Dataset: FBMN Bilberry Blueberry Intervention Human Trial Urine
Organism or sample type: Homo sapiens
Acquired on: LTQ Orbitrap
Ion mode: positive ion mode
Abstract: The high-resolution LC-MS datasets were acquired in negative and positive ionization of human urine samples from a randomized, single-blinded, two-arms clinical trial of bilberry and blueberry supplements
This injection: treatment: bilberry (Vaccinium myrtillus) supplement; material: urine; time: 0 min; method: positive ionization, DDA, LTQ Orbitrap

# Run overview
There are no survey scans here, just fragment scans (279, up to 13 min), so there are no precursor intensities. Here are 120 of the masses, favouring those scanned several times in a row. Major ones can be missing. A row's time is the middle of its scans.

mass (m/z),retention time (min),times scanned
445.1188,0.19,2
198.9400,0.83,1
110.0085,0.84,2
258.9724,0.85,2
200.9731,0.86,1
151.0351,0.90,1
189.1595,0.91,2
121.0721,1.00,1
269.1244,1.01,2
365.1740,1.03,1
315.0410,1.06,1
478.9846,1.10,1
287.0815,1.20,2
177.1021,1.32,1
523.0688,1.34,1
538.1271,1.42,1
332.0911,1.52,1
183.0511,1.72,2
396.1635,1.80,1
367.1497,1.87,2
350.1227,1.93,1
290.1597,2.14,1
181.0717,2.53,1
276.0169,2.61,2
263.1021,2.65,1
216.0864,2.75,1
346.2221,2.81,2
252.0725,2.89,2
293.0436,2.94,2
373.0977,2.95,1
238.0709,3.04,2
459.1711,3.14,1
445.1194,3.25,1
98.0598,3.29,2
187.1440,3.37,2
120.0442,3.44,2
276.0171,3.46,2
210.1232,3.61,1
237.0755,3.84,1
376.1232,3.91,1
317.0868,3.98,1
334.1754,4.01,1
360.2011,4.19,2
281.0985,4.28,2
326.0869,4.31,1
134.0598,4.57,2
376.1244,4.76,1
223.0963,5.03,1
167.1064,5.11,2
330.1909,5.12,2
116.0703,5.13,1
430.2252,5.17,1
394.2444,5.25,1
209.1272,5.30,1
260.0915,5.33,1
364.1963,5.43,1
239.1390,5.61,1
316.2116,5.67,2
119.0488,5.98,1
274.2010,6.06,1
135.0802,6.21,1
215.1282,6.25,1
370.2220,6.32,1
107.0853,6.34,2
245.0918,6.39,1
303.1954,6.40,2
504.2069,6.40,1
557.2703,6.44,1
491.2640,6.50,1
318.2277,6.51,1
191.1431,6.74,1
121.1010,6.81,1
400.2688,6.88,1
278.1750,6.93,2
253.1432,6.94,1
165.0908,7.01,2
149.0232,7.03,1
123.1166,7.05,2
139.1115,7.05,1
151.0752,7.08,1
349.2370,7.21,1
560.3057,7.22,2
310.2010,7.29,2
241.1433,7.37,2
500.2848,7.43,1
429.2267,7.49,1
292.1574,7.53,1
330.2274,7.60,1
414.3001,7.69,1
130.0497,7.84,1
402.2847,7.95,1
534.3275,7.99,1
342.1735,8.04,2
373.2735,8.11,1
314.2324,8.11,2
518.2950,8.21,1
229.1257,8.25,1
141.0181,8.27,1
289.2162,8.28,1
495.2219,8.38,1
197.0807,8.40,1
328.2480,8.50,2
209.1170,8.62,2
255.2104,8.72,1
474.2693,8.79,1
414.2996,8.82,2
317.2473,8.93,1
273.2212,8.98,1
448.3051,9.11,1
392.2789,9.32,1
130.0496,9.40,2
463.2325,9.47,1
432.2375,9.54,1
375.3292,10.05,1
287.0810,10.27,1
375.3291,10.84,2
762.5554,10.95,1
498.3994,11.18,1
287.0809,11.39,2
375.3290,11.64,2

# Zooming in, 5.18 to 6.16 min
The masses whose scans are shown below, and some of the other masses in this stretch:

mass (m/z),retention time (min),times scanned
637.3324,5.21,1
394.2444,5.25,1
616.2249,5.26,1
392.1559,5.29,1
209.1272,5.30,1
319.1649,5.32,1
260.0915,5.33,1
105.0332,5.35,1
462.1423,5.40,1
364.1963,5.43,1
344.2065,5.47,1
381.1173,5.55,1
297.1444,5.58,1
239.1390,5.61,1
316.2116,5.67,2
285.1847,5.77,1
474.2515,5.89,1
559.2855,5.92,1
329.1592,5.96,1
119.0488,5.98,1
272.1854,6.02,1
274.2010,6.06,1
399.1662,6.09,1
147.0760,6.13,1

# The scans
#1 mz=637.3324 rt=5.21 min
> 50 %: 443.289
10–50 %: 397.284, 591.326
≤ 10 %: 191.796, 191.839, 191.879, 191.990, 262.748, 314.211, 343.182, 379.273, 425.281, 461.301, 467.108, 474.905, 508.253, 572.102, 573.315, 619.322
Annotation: Losses from the precursor: CH2O2 to 591.326. Formula candidates: C32H49N2O11+, score 0.89. The first would be C32H48N2O11 as [M+H]+. If C32H49N2O11+: fragments: 591.326 C31H47N2O9+, 573.315 C31H45N2O8+, 508.253 C26H38NO9+, 461.301 C26H41N2O5+, 443.289 C26H39N2O4+, 397.284 C25H37N2O2+, 379.273 C25H35N2O+, 314.211 C20H28NO2+.

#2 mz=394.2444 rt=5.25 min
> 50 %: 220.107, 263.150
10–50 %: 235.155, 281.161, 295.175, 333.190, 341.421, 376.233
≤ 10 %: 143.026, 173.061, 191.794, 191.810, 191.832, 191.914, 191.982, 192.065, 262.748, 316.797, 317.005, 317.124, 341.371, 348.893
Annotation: Ion C19H32N5O4+, likely [M+H]+ of C19H31N5O4; structure open. Class: Carboxylic acids and derivatives.
Peak formulas, by exact mass:
376.233 = C19H30N5O3+ (loss of H2O)
333.190 = C17H25N4O3+ (loss of C2H7NO)
295.175 = C14H23N4O3+ (loss of C5H9NO)
281.161 = C13H21N4O3+
263.150 = C13H19N4O2+
235.155 = C12H19N4O+
220.107 = C11H14N3O2+

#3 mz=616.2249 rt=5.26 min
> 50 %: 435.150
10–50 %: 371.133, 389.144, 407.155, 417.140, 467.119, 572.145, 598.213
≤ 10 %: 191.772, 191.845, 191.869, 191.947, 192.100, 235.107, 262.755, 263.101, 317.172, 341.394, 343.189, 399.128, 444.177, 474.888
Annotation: Losses from the precursor: H2O to 598.213. Formula candidates: C26H39N3O12P+, score 0.21; C31H35N3NaO9+, score 0.14.

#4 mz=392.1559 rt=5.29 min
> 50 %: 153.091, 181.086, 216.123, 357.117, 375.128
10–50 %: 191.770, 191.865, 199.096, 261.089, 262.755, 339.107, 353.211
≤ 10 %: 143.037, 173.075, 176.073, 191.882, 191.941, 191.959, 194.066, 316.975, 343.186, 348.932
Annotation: Losses from the precursor: NH3 to 375.128, H2O + NH3 to 357.117, C6H8O6 to 216.123. Formula candidates: C16H26NO10+, score 0.22.

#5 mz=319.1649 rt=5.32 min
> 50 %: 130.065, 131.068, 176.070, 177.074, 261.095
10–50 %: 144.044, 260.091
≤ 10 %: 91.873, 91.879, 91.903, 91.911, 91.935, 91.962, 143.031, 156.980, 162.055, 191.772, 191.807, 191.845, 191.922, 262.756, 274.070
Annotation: Ion formula probably C17H23N2O4+. This scan alone may not settle the call. Some main peaks are unassigned, so the spectrum may be mixed.

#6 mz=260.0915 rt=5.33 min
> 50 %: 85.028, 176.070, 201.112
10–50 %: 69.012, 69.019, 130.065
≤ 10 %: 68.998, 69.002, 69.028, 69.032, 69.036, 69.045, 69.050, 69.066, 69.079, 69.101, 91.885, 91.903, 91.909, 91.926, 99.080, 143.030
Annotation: Ion C14H14NO4+, likely [M+H]+ of C14H13NO4; structure open.
Peak formulas, by exact mass:
176.070 = C10H10NO2+ (loss of C4H4O2)
130.065 = C9H8N+
85.028 = C4H5O2+

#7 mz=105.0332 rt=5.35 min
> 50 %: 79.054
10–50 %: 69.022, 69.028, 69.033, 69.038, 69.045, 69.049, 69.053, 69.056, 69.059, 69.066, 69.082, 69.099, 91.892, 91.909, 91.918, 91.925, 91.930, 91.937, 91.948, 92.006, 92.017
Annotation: The ion is C7H5O+. Possibly formed in the source. Some main peaks are unassigned, so the spectrum may be mixed.

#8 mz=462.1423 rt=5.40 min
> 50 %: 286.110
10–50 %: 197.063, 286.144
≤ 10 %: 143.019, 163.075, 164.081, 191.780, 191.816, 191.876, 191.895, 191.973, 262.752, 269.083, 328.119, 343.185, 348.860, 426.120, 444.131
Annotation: Ion formula probably C19H28NO10S+.
Peak formulas, by exact mass:
286.110 = C13H20NO4S+
269.083 = C13H17O4S+
197.063 = C10H13O2S+
163.075 = C10H11O2+

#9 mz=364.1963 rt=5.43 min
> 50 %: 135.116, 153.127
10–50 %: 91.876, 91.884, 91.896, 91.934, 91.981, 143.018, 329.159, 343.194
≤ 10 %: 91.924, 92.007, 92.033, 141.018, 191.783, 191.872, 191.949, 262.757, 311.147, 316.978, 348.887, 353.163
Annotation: The ion is C16H30NO8+.
Peak formulas, by exact mass:
329.159 = C16H25O7+ (loss of H2O + NH3)
311.147 = C16H23O6+ (loss of 2 H2O + NH3)
153.127 = C10H17O+
141.018 = C6H5O4+
135.116 = C10H15+

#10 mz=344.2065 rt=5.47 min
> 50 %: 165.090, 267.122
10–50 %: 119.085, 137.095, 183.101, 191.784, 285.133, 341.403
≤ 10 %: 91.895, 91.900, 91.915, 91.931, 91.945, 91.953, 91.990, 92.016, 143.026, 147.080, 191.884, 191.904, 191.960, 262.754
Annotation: Ion C17H30NO6+, likely [M+NH4]+ of C17H26O6; structure open.
Peak formulas, by exact mass:
285.133 = C14H21O6+ (loss of C3H9N)
267.122 = C14H19O5+
183.101 = C10H15O3+
165.090 = C10H13O2+
147.080 = C10H11O+
137.095 = C9H13O+
119.085 = C9H11+

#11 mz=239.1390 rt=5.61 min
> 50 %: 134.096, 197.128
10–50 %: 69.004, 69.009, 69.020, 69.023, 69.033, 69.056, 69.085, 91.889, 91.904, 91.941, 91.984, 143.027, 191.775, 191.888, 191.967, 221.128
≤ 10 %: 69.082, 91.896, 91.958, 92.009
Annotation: The ion is C12H19N2O3+. This scan alone may not settle the call.
Peak formulas, by exact mass:
221.128 = C12H17N2O2+ (loss of H2O)
197.128 = C10H17N2O2+ (loss of C2H2O)
134.096 = C9H12N+
69.033 = C4H5O+
69.009 = C2HN2O+

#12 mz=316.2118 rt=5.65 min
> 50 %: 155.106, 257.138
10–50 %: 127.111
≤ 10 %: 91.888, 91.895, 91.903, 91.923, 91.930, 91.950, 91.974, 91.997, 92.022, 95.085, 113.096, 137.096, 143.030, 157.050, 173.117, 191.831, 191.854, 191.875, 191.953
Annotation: The ion is C16H30NO5+.
Peak formulas, by exact mass:
257.138 = C13H21O5+ (loss of C3H9N)
173.117 = C9H17O3+
155.106 = C9H15O2+
137.096 = C9H13O+
127.111 = C8H15O+

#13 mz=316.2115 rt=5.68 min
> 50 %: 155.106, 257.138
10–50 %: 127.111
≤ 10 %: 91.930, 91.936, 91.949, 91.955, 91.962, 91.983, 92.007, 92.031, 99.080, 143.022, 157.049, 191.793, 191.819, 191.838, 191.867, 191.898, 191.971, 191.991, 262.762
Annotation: Ion formula probably C16H30NO5+. This scan alone may not settle the call.
Peak formulas, by exact mass:
257.138 = C13H21O5+ (loss of C3H9N)
157.049 = C7H9O4+
155.106 = C9H15O2+
127.111 = C8H15O+
99.080 = C6H11O+

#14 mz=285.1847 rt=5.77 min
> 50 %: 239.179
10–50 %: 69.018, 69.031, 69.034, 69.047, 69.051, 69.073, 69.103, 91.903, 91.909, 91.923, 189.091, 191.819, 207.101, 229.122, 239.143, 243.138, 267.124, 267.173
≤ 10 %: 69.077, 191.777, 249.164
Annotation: The ion is C19H25O2+.
Peak formulas, by exact mass:
267.173 = C19H23O+ (loss of H2O)
249.164 = C19H21+ (loss of 2 H2O)
243.138 = C16H19O2+ (loss of C3H6)
239.179 = C18H23+ (loss of CH2O2)
239.143 = C17H19O+ (loss of C2H6O)
229.122 = C15H17O2+ (loss of C4H8)
189.091 = C12H13O2+ (loss of C7H12)

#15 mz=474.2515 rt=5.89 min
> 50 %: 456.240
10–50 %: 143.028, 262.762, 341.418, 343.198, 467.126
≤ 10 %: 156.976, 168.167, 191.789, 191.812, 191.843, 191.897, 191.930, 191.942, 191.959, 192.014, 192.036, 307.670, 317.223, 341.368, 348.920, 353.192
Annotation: Ion formula probably C23H40NO7S+. Another ion of the same compound would help confirm this.
Peak formulas, by exact mass:
456.240 = C23H38NO6S+ (loss of H2O)
343.198 = C17H29NO6+•
192.014 = C5H6NO7+
191.959 = C4H2NO6S+

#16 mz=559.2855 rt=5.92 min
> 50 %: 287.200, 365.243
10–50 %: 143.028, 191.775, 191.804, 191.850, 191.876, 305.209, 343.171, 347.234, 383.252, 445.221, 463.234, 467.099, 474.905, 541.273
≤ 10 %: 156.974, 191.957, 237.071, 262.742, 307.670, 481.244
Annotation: Losses from the precursor: H2O to 541.273, C6H8O6 to 383.252.

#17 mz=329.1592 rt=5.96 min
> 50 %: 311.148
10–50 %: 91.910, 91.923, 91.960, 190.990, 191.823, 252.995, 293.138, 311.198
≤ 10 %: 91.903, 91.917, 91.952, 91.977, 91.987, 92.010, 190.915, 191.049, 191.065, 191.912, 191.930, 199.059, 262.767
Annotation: Ion C16H25O7+, likely [M+H]+ of C16H24O7; structure open.
Candidates for C16H24O7 [M+H]+, with the chance of each:
Pestalotheol P, CC(C)(O)C1CC2(O)C(CC3=C(OC(C)(C)C(O)C3=O)C2O)O1, p=20%
something else, p=80%
Peak formulas, by exact mass:
311.148 = C16H23O6+ (loss of H2O)
293.138 = C16H21O5+ (loss of 2 H2O)
199.059 = C9H11O5+

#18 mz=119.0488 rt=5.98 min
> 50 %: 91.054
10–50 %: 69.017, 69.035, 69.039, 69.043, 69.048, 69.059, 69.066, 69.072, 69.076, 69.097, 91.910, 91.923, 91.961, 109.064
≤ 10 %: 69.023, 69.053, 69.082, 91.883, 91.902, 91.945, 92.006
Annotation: Ion formula probably C8H7O+. Some main peaks are unassigned, so the spectrum may be mixed.

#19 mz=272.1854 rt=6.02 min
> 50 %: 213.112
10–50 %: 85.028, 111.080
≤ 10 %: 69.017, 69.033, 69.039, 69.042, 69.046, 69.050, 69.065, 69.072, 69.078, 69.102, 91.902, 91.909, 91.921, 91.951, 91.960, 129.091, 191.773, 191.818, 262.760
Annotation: The ion is C14H26NO4+. This scan alone may not settle the call.
Peak formulas, by exact mass:
213.112 = C11H17O4+ (loss of C3H9N)
111.080 = C7H11O+
85.028 = C4H5O2+
69.033 = C4H5O+

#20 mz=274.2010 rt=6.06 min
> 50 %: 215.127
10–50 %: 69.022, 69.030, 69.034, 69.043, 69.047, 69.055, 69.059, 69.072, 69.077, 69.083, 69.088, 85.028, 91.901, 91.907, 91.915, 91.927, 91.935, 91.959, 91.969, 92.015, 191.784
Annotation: The ion is C14H28NO4+. Some main peaks are unassigned, so the spectrum may be mixed.

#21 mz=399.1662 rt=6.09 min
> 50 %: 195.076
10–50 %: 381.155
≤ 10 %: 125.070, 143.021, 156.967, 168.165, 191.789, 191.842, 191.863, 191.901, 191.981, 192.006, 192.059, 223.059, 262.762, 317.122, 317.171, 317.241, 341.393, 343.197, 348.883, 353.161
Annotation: Ion C20H23N4O5+, likely [M+H]+ of C20H22N4O5; structure open.
Peak formulas, by exact mass:
381.155 = C20H21N4O4+ (loss of H2O)
195.076 = C9H11N2O3+
125.070 = C6H9N2O+

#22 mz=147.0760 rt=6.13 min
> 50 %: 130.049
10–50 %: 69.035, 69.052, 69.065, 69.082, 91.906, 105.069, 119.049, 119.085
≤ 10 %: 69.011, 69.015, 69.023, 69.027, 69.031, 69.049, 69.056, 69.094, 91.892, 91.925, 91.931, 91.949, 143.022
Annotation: [M+H]+ of C5H10N2O3; a weak lead is Glutamine, NC(=O)CCC(N)C(=O)O or something close to it.

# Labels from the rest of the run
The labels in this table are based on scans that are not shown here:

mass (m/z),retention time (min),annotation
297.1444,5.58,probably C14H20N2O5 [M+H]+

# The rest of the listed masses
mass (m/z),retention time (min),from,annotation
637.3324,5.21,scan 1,unassigned
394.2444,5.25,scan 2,probably C19H31N5O4 [M+H]+
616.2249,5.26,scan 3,unassigned
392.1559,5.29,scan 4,unassigned
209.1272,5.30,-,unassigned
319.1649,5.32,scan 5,tentatively C17H23N2O4+ (the spectrum may be mixed)
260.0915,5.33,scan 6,probably C14H13NO4 [M+H]+
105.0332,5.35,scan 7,probably C7H5O+ (the spectrum may be mixed)
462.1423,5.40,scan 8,tentatively C19H28NO10S+
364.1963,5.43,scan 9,C16H30NO8+
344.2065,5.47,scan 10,probably C17H26O6 [M+NH4]+
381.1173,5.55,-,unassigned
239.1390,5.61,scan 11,probably C12H19N2O3+
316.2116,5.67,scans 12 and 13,C16H30NO5+
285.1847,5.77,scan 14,C19H25O2+
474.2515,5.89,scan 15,tentatively C23H40NO7S+
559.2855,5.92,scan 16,unassigned
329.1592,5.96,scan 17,probably C16H24O7 [M+H]+
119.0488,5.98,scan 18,tentatively C8H7O+ (the spectrum may be mixed)
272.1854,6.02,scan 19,probably C14H26NO4+
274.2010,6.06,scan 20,probably C14H28NO4+ (the spectrum may be mixed)
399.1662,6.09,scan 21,probably C20H22N4O5 [M+H]+
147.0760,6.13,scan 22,"tentatively Glutamine or an isomer, C5H10N2O3 [M+H]+"